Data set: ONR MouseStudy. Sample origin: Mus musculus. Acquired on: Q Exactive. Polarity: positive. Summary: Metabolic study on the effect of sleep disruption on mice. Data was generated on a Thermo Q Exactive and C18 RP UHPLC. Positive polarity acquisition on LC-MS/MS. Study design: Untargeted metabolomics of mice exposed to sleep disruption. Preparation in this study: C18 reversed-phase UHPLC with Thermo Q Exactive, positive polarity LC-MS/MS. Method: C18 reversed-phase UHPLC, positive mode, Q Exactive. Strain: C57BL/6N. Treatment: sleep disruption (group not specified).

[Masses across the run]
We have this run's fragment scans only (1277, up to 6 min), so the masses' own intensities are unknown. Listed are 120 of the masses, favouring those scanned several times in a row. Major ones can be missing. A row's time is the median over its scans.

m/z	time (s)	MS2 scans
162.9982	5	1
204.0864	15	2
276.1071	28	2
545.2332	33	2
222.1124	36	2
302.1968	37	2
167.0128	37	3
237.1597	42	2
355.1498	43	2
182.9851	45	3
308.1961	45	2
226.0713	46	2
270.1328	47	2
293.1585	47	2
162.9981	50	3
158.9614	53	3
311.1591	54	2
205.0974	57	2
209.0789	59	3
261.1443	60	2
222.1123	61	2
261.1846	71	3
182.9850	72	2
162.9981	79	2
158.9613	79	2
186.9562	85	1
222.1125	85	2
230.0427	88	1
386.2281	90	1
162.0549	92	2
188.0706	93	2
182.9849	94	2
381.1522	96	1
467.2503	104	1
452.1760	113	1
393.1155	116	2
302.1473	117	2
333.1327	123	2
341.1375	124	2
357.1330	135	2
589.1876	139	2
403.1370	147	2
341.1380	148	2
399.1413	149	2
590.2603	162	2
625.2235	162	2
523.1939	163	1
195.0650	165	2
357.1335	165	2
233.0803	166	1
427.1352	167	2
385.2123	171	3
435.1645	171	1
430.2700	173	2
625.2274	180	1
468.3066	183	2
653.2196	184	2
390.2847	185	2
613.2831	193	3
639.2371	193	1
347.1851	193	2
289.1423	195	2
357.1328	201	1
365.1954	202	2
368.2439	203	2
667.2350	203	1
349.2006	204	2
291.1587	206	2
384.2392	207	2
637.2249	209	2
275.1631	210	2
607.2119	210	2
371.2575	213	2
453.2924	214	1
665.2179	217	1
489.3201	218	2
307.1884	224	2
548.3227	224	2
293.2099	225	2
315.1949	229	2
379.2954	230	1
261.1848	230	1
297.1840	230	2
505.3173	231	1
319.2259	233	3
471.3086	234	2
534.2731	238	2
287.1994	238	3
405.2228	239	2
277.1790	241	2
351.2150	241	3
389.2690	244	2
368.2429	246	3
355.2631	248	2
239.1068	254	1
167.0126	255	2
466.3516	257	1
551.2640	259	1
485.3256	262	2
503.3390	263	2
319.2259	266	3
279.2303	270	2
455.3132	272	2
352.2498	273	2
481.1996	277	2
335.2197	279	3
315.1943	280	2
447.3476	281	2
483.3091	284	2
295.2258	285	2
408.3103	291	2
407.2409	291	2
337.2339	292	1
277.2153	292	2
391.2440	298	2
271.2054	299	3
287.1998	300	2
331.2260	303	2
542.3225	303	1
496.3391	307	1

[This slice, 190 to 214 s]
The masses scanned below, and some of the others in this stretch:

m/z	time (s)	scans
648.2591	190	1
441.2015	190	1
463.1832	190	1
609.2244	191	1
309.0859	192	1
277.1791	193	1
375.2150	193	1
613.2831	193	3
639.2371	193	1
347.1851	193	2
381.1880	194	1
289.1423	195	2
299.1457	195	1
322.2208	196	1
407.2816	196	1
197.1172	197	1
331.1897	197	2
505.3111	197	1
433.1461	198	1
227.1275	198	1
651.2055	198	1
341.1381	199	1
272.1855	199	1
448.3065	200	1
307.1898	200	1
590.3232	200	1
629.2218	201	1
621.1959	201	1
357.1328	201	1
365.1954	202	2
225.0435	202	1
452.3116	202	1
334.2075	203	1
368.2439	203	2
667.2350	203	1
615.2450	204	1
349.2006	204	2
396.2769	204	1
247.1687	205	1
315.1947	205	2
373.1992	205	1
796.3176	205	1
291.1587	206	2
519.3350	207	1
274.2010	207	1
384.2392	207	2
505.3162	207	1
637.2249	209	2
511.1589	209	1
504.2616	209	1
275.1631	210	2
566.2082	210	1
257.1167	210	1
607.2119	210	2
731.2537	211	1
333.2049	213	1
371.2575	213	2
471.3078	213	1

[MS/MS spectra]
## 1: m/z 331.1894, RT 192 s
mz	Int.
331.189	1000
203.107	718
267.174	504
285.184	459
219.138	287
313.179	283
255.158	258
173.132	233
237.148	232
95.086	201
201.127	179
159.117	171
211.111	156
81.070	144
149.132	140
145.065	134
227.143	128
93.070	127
The ion is C20H27O4+. (p = 0.99).
Peak assignments: 331.189 C20H27O4+ precursor | 313.179 C20H25O3+ loss of H2O | 285.184 C19H25O2+ loss of CH2O2 | 267.174 C19H23O+ loss of CH2O2 + H2O | 255.158 C14H23O4+ loss of C6H4 | 237.148 C14H21O3+ loss of C6H6O | 227.143 C16H19O+ | 219.138 C14H19O2+ | 211.111 C15H15O+ | 203.107 C13H15O2+ | 201.127 C14H17O+ | 173.132 C13H17+ | 159.117 C12H15+ | 149.132 C11H17+ | 145.065 C10H9O+ | 95.086 C7H11+ | 93.070 C7H9+ | 81.070 C6H9+

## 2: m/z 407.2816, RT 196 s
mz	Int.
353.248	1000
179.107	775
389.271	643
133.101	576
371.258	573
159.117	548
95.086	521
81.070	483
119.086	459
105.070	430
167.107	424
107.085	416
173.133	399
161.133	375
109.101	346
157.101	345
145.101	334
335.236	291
Ion C24H39O5+, likely [M+H]+ of C24H38O5; structure open. (p = 0.96).
Peak assignments: 389.271 C24H37O4+ loss of H2O | 371.258 C24H35O3+ loss of 2 H2O | 353.248 C24H33O2+ loss of 3 H2O | 335.236 C24H31O+ | 179.107 C11H15O2+ | 173.133 C13H17+ | 167.107 C10H15O2+ | 161.133 C12H17+ | 159.117 C12H15+ | 157.101 C12H13+ | 145.101 C11H13+ | 133.101 C10H13+ | 119.086 C9H11+ | 109.101 C8H13+ | 107.085 C8H11+ | 105.070 C8H9+ | 95.086 C7H11+ | 81.070 C6H9+

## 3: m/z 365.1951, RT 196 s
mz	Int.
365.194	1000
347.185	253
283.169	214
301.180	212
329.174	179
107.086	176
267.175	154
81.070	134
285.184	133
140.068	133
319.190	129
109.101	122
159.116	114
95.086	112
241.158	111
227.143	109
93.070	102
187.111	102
Ion C20H29O6+, likely [M+H]+ of C20H28O6; structure open. (p = 0.82).
Peak assignments: 365.194 C20H29O6+ precursor | 347.185 C20H27O5+ loss of H2O | 329.174 C20H25O4+ loss of 2 H2O | 319.190 C19H27O4+ loss of CH2O2 | 301.180 C19H25O3+ loss of CH2O2 + H2O | 285.184 C19H25O2+ loss of CH4O4 | 283.169 C19H23O2+ | 267.175 C19H23O+ | 241.158 C17H21O+ | 227.143 C16H19O+ | 187.111 C13H15O+ | 159.116 C12H15+ | 109.101 C8H13+ | 107.086 C8H11+ | 95.086 C7H11+ | 93.070 C7H9+ | 81.070 C6H9+

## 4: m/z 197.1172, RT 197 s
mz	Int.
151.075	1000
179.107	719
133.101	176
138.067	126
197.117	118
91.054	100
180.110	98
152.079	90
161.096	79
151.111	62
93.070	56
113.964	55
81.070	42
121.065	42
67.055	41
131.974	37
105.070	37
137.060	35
Ion C11H17O3+, likely [M+H]+ of C11H16O3; structure open. (p = 0.97).
Peak assignments: 197.117 C11H17O3+ precursor | 179.107 C11H15O2+ loss of H2O | 161.096 C11H13O+ loss of 2 H2O | 151.111 C10H15O+ loss of CH2O2 | 151.075 C9H11O2+ loss of C2H6O | 138.067 C8H10O2+• | 133.101 C10H13+ loss of CH2O2 + H2O | 121.065 C8H9O+ loss of C3H8O2 | 93.070 C7H9+ | 91.054 C7H7+ | 81.070 C6H9+ | 67.055 C5H7+
Candidates for C11H16O3 [M+H]+, with the chance of each: 3-(3,5-dimethoxyphenyl)propan-1-ol, COc1cc(CCCO)cc(OC)c1 (0.06) | 3-(3,4-Dimethoxyphenyl)-1-propanol, COc1ccc(CCCO)cc1OC (0.05) | Deoxyanserinone B, COc1cc(O)c(C)c(CC(C)O)c1 (0.03) | other (0.86)

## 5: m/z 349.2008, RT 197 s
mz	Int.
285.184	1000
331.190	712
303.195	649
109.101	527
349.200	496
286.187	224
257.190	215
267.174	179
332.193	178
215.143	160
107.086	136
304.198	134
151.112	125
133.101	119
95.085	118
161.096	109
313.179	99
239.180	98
The ion is C20H29O5+. (p = 1.00).
Peak assignments: 349.200 C20H29O5+ precursor | 331.190 C20H27O4+ loss of H2O | 313.179 C20H25O3+ loss of 2 H2O | 303.195 C19H27O3+ loss of CH2O2 | 285.184 C19H25O2+ loss of CH2O2 + H2O | 267.174 C19H23O+ | 257.190 C18H25O+ loss of C2H4O4 | 239.180 C18H23+ | 215.143 C15H19O+ | 161.096 C11H13O+ | 151.112 C10H15O+ | 133.101 C10H13+ | 109.101 C8H13+ | 107.086 C8H11+ | 95.085 C7H11+

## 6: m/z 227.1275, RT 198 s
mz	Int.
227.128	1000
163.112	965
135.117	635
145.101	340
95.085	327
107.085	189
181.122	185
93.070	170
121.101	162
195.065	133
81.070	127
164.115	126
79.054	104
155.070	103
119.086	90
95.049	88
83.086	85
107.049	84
Ion C12H19O4+, likely [M+H]+ of C12H18O4; structure open. (p = 0.90).
Peak assignments: 227.128 C12H19O4+ precursor | 181.122 C11H17O2+ loss of CH2O2 | 163.112 C11H15O+ loss of CH2O2 + H2O | 155.070 C8H11O3+ loss of C4H8O | 145.101 C11H13+ | 135.117 C10H15+ loss of C2H4O4 | 121.101 C9H13+ | 119.086 C9H11+ | 107.085 C8H11+ | 107.049 C7H7O+ | 95.085 C7H11+ | 95.049 C6H7O+ | 93.070 C7H9+ | 83.086 C6H11+ | 81.070 C6H9+ | 79.054 C6H7+

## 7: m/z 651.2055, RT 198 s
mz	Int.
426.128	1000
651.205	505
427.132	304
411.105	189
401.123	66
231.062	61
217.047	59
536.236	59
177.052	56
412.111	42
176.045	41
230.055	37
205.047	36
Ion C32H36NaO13+, likely [M+Na]+ of C32H36O13; structure open. (p = 0.98). Likely class: Furanoid lignans.
Peak assignments: 651.205 C32H36NaO13+ precursor | 231.062 C11H12NaO4+ | 217.047 C10H10NaO4+ | 177.052 C8H10NaO3+

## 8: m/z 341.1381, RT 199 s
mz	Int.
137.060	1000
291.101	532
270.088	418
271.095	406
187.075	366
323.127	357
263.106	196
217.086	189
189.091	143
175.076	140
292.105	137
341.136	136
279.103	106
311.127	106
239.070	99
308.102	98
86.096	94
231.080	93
The ion is C20H21O5+. (p = 1.00).
Peak assignments: 341.136 C20H21O5+ precursor | 323.127 C20H19O4+ loss of H2O | 311.127 C19H19O4+ loss of CH2O | 291.101 C19H15O3+ | 279.103 C18H15O3+ loss of C2H6O2 | 271.095 C16H15O4+ loss of C4H6O | 270.088 C16H14O4+• | 263.106 C18H15O2+ loss of C2H6O3 | 239.070 C15H11O3+ | 231.080 C17H11O+ | 217.086 C13H13O3+ | 189.091 C12H13O2+ | 187.075 C12H11O2+ | 175.076 C11H11O2+ | 137.060 C8H9O2+

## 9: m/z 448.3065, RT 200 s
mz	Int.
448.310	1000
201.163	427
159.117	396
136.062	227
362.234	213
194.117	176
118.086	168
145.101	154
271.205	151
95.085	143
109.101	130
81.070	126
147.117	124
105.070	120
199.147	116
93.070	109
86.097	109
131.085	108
Fragments with one fitting formula: 159.117 C12H15+, 147.117 C11H15+, 145.101 C11H13+, 131.085 C10H11+, 118.086 C5H12NO2+, 109.101 C8H13+, 105.070 C8H9+, 95.085 C7H11+, 93.070 C7H9+, 86.097 C5H12N+, 81.070 C6H9+. Possible markers: 86.097 (leucine or isoleucine immonium). Formula: undetermined. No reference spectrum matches.

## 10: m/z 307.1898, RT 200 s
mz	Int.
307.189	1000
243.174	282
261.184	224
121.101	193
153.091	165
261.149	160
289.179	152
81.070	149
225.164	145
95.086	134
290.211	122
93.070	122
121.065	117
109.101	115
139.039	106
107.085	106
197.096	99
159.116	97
The ion is C18H27O4+. (p = 0.99).
Peak assignments: 307.189 C18H27O4+ precursor | 289.179 C18H25O3+ loss of H2O | 261.184 C17H25O2+ loss of CH2O2 | 261.149 C16H21O3+ loss of C2H6O | 243.174 C17H23O+ loss of CH2O2 + H2O | 225.164 C17H21+ | 159.116 C12H15+ | 153.091 C9H13O2+ | 139.039 C7H7O3+ | 121.101 C9H13+ | 121.065 C8H9O+ | 109.101 C8H13+ | 107.085 C8H11+ | 95.086 C7H11+ | 93.070 C7H9+ | 81.070 C6H9+

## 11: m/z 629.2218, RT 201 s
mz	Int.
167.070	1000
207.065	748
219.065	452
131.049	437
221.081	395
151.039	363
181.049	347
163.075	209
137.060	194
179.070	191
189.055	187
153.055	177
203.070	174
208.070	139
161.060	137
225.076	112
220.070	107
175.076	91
Comes out with scan 7, and together they fit one molecule, C32H36O13, as [M+Na]+ there and [M+H]+ here. So this ion is probably C32H37O13+.
Peak assignments: 225.076 C11H13O5+ | 221.081 C12H13O4+ | 219.065 C12H11O4+ | 207.065 C11H11O4+ | 203.070 C12H11O3+ | 189.055 C11H9O3+ | 181.049 C9H9O4+ | 179.070 C10H11O3+ | 175.076 C11H11O2+ | 167.070 C9H11O3+ | 163.075 C10H11O2+ | 161.060 C10H9O2+ | 153.055 C8H9O3+ | 151.039 C8H7O3+ | 137.060 C8H9O2+ | 131.049 C9H7O+

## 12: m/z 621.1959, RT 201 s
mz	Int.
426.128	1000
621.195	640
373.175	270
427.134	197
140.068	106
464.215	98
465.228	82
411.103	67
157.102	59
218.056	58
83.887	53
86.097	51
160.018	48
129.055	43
Fragments with one fitting formula: 157.102 C12H13+, 86.097 C5H12N+. Formula: undetermined. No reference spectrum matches.

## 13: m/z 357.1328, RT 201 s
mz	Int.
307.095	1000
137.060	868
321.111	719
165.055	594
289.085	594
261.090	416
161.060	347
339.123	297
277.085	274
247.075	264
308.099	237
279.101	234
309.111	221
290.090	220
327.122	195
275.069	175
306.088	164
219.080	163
The ion is C20H21O6+. (p = 1.00).
Peak assignments: 339.123 C20H19O5+ loss of H2O | 327.122 C19H19O5+ loss of CH2O | 321.111 C20H17O4+ loss of 2 H2O | 309.111 C19H17O4+ loss of CH4O2 | 307.095 C19H15O4+ | 306.088 C19H14O4+• | 289.085 C19H13O3+ | 279.101 C18H15O3+ loss of C2H6O3 | 277.085 C18H13O3+ | 275.069 C18H11O3+ | 261.090 C18H13O2+ | 247.075 C17H11O2+ | 219.080 C16H11O+ | 165.055 C9H9O3+ | 161.060 C10H9O2+ | 137.060 C8H9O2+

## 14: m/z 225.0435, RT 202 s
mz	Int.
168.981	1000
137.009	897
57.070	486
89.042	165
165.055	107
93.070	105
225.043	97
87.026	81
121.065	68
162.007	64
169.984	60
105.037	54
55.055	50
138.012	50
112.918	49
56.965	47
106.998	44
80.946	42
Tentative composition C8H17OS3+. (p = 0.68).
Peak assignments: 225.043 C8H17OS3+ precursor | 168.981 C4H9OS3+ loss of C4H8 | 137.009 C4H9OS2+ loss of C4H8S | 121.065 C8H9O+ | 106.998 C3H7S2+ | 105.037 C4H9OS+ | 93.070 C7H9+ | 89.042 C4H9S+ | 87.026 C4H7S+ | 80.946 HOS2+ | 57.070 C4H9+ | 55.055 C4H7+
Candidates for C8H16OS3 [M+H]+, with the chance of each: CC1(C)CS(=O)CC(C)(C)SS1 (in silico) (0.08) | Foetisulfide A, CCC(C)SSCC=C[S+](C)[O-] (0.05) | CC1(C)CS(=O)C(C)(C)CSS1 (in silico) (0.04) | CC1(C)CSSCC(C)(C)S1=O (in silico) (0.03) | other (0.80)

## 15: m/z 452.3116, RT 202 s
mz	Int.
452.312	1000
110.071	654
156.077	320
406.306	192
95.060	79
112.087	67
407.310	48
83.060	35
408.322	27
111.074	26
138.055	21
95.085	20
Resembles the [M+H]+ spectrum of FA 18:2 amide of histidine (m/z 418.3064); the precursor differs by +H2O2. Ion C24H42N3O5+, neutral C24H41N3O5. Most simply two hydroxyls across a double bond, position undetermined. The link is tentative.
Peak assignments: 452.312 C24H42N3O5+ precursor | 406.306 C23H40N3O3+ loss of CH2O2 | 156.077 C6H10N3O2+ | 112.087 C5H10N3+ | 110.071 C5H8N3+ | 95.085 C7H11+ | 95.060 C5H7N2+ | 83.060 C4H7N2+

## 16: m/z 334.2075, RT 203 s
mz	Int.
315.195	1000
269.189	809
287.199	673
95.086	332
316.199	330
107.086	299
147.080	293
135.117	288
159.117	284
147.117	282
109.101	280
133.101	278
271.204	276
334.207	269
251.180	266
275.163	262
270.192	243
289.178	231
Fragments with one fitting formula: 147.117 C11H15+, 135.117 C10H15+, 133.101 C10H13+, 109.101 C8H13+, 107.086 C8H11+, 95.086 C7H11+. Formula: undetermined. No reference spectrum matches.

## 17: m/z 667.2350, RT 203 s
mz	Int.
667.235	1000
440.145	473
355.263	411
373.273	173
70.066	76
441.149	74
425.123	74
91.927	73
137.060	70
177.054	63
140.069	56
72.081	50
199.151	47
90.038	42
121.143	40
Fragments with one fitting formula: 72.081 C4H10N+, 70.066 C4H8N+. Possible markers: 70.066 (proline immonium). Formula: undetermined. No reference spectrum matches.

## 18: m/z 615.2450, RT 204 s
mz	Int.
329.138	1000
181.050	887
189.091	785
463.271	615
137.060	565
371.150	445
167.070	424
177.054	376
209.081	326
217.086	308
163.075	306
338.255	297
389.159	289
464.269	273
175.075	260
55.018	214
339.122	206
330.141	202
Tentative composition C32H39O12+. This scan alone may not settle the call. (p = 0.66).
Peak assignments: 389.159 C21H25O7+ | 371.150 C21H23O6+ | 339.122 C20H19O5+ | 329.138 C19H21O5+ | 217.086 C13H13O3+ | 209.081 C11H13O4+ | 189.091 C12H13O2+ | 181.050 C9H9O4+ | 177.054 C10H9O3+ | 175.075 C11H11O2+ | 167.070 C9H11O3+ | 163.075 C10H11O2+ | 137.060 C8H9O2+ | 55.018 C3H3O+

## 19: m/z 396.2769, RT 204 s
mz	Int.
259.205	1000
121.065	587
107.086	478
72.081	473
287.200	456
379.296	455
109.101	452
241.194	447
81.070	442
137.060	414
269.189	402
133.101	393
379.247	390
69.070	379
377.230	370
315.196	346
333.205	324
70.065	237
Formula candidates: C22H38NO5+ 0.51. If C22H38NO5+: assigned ions: 379.247 C22H35O5+, 333.205 C20H29O4+, 315.196 C20H27O3+, 287.200 C19H27O2+, 269.189 C19H25O+, 259.205 C18H27O+, 137.060 C8H9O2+, 133.101 C10H13+, 121.065 C8H9O+, 109.101 C8H13+, 107.086 C8H11+, 81.070 C6H9+, 69.070 C5H9+. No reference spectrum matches.

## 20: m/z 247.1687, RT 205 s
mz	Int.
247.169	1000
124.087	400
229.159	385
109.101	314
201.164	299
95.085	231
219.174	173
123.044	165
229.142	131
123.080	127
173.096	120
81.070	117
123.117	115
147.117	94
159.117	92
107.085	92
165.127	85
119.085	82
The ion is C16H23O2+. (p = 1.00).
Peak assignments: 247.169 C16H23O2+ precursor | 229.159 C16H21O+ loss of H2O | 219.174 C15H23O+ loss of CO | 201.164 C15H21+ loss of CH2O2 | 173.096 C12H13O+ loss of C4H10O | 165.127 C11H17O+ loss of C5H6O | 159.117 C12H15+ loss of C4H8O2 | 147.117 C11H15+ | 123.117 C9H15+ | 123.080 C8H11O+ | 123.044 C7H7O2+ | 119.085 C9H11+ | 109.101 C8H13+ | 107.085 C8H11+ | 95.085 C7H11+ | 81.070 C6H9+

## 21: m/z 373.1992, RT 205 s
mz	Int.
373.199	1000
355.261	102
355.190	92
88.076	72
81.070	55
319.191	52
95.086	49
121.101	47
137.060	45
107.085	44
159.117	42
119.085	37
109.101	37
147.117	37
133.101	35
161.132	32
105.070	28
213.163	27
Ion C20H30NaO5+, likely [M+Na]+ of C20H30O5; structure open. This scan alone may not settle the call. (p = 0.86).
Peak assignments: 373.199 C20H30NaO5+ precursor | 355.190 C20H28NaO4+ loss of H2O | 319.191 C19H27O4+ loss of CH3NaO | 213.163 C16H21+ | 161.132 C12H17+ | 159.117 C12H15+ | 147.117 C11H15+ | 137.060 C8H9O2+ | 133.101 C10H13+ | 121.101 C9H13+ | 119.085 C9H11+ | 109.101 C8H13+ | 107.085 C8H11+ | 105.070 C8H9+ | 95.086 C7H11+ | 81.070 C6H9+

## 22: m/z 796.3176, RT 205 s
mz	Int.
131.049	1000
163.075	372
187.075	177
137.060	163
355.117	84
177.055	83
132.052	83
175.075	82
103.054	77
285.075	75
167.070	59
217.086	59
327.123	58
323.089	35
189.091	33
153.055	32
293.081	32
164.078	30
Tentatively COc1cc(C(O)C(CO)Oc2ccc(C(O)C(CO)Oc3c(OC)cc(C4Oc5c(OC)cc(C=CC=O)cc5C4CO)cc3OC)cc2OC)ccc1O (C41H46O15, [M+NH4]+). This ion alone may not settle the call. (p = 0.58).
Peak assignments: 355.117 C20H19O6+ | 327.123 C19H19O5+ | 285.075 C16H13O5+ | 217.086 C13H13O3+ | 187.075 C12H11O2+ | 177.055 C10H9O3+ | 175.075 C11H11O2+ | 167.070 C9H11O3+ | 163.075 C10H11O2+ | 137.060 C8H9O2+ | 131.049 C9H7O+ | 103.054 C8H7+

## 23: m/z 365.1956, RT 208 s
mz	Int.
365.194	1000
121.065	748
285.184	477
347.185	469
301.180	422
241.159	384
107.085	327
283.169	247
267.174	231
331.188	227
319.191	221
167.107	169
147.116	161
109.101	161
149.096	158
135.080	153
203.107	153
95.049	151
Ion C20H29O6+, likely [M+H]+ of C20H28O6; structure open. (p = 0.82).
Peak assignments: 365.194 C20H29O6+ precursor | 347.185 C20H27O5+ loss of H2O | 319.191 C19H27O4+ loss of CH2O2 | 301.180 C19H25O3+ loss of CH2O2 + H2O | 285.184 C19H25O2+ loss of CH4O4 | 283.169 C19H23O2+ | 267.174 C19H23O+ | 241.159 C17H21O+ | 203.107 C13H15O2+ | 167.107 C10H15O2+ | 149.096 C10H13O+ | 147.116 C11H15+ | 135.080 C9H11O+ | 121.065 C8H9O+ | 109.101 C8H13+ | 107.085 C8H11+ | 95.049 C6H7O+
Candidates for C20H28O6 [M+H]+, with the chance of each: CC1CC2OC(=O)C3(C)C(=O)CCC(C)(C23)C12CCC1(COC(O)C1)O2 (0.06) | CC12CCCC3(C)C1C(CC1(CO1)C31CCC3(COC(O)C3)O1)OC2=O (0.04) | other (0.90)

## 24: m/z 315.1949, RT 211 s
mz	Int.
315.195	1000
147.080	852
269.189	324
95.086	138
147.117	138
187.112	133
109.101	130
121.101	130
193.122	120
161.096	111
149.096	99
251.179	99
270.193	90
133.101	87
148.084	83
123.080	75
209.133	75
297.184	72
Comes out with scan 21, and the two masses fit one molecule, C20H30O5, as [M+Na]+ there and [M+H-2H2O]+ here. So this ion is probably C20H27O3+.
Peak assignments: 315.195 C20H27O3+ precursor | 297.184 C20H25O2+ loss of H2O | 269.189 C19H25O+ loss of CH2O2 | 251.179 C19H23+ loss of CH2O2 + H2O | 209.133 C16H17+ | 193.122 C12H17O2+ | 187.112 C13H15O+ | 161.096 C11H13O+ | 149.096 C10H13O+ | 147.117 C11H15+ | 147.080 C10H11O+ | 133.101 C10H13+ | 123.080 C8H11O+ | 121.101 C9H13+ | 109.101 C8H13+ | 95.086 C7H11+

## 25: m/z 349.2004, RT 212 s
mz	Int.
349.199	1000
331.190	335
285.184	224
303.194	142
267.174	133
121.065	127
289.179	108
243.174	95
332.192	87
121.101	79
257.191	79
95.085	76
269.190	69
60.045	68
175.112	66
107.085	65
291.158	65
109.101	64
The ion is C20H29O5+. (p = 1.00).
Peak assignments: 349.199 C20H29O5+ precursor | 331.190 C20H27O4+ loss of H2O | 303.194 C19H27O3+ loss of CH2O2 | 291.158 C17H23O4+ loss of C3H6O | 289.179 C18H25O3+ loss of C2H4O2 | 285.184 C19H25O2+ loss of CH2O2 + H2O | 269.190 C19H25O+ loss of CH4O4 | 267.174 C19H23O+ | 257.191 C18H25O+ loss of C2H4O4 | 243.174 C17H23O+ | 175.112 C12H15O+ | 121.101 C9H13+ | 121.065 C8H9O+ | 109.101 C8H13+ | 107.085 C8H11+ | 95.085 C7H11+

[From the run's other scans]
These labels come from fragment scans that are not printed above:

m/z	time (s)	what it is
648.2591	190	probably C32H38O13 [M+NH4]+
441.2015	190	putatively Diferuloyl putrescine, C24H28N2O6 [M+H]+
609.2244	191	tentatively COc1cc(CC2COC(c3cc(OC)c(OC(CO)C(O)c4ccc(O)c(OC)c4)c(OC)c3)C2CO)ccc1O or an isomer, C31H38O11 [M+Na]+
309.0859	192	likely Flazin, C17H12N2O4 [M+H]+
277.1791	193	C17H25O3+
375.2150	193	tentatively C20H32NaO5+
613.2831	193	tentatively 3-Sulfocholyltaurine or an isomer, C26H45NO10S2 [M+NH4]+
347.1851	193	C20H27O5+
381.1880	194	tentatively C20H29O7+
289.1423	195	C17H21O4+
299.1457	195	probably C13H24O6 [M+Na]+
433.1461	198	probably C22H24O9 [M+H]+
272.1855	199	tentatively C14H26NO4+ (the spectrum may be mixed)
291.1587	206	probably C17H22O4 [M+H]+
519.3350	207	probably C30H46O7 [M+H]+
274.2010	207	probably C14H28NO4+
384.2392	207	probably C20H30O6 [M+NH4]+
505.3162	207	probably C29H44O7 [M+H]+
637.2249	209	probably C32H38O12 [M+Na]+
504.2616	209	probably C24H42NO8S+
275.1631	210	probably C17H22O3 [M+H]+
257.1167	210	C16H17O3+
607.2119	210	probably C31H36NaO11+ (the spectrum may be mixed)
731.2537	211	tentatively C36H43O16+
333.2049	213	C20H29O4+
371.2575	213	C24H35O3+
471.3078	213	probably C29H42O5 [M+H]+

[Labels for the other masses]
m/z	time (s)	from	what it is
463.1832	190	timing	probably [M+Na]+ of the molecule that gives 441.2015 (putatively Diferuloyl putrescine)
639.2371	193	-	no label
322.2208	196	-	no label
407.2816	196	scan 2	probably C24H38O5 [M+H]+
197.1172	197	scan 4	probably C11H16O3 [M+H]+
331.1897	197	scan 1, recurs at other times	C20H27O4+ (perhaps background, or a peak's tail)
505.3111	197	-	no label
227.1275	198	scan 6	probably C12H18O4 [M+H]+
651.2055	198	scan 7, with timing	probably [M+Na]+ of the molecule that gives 629.2218 (C32H36O13)
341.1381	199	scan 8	C20H21O5+
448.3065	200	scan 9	no label
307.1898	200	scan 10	C18H27O4+
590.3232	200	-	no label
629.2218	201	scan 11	probably C32H36O13 [M+H]+
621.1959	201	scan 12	no label
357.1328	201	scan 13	C20H21O6+
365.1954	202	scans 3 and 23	probably C20H28O6 [M+H]+
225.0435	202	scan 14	tentatively C8H17OS3+
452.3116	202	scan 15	probably C24H41N3O5 [M+H]+
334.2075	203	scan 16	no label
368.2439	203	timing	probably [M+NH4]+ of the molecule that gives 373.1992 (C20H30O5)
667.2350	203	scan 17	no label
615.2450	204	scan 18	tentatively C32H39O12+
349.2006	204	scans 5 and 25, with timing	probably [M+H-H2O]+ of the molecule that gives 384.2392 (C20H30O6)
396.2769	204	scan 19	no label
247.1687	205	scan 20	C16H23O2+
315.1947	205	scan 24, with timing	probably [M+H-2H2O]+ of the molecule that gives 373.1992 (C20H30O5)
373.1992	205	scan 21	probably C20H30O5 [M+Na]+
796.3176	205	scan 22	tentatively COc1cc(C(O)C(CO)Oc2ccc(C(O)C(CO)Oc3c(OC)cc(C4Oc5c(OC)cc(C=CC=O)cc5C4CO)cc3OC)cc2OC)ccc1O, C41H46O15 [M+NH4]+
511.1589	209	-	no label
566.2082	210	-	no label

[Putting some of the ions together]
- At 190 s, 2 masses probably come from one molecule, putatively Diferuloyl putrescine (C24H28N2O6): 441.2015 [M+H]+ and 463.1832 [M+Na]+.
- At 201 s, 2 masses probably come from one molecule, C32H36O13: 629.2218 [M+H]+ and 651.2055 [M+Na]+.
- At 205 s, 3 masses probably come from one molecule, C20H30O5: 373.1992 [M+Na]+, 368.2439 [M+NH4]+ and 315.1947 [M+H-2H2O]+.
- At 207 s, 2 masses probably come from one molecule, C20H30O6: 384.2392 [M+NH4]+ and 349.2006 [M+H-H2O]+.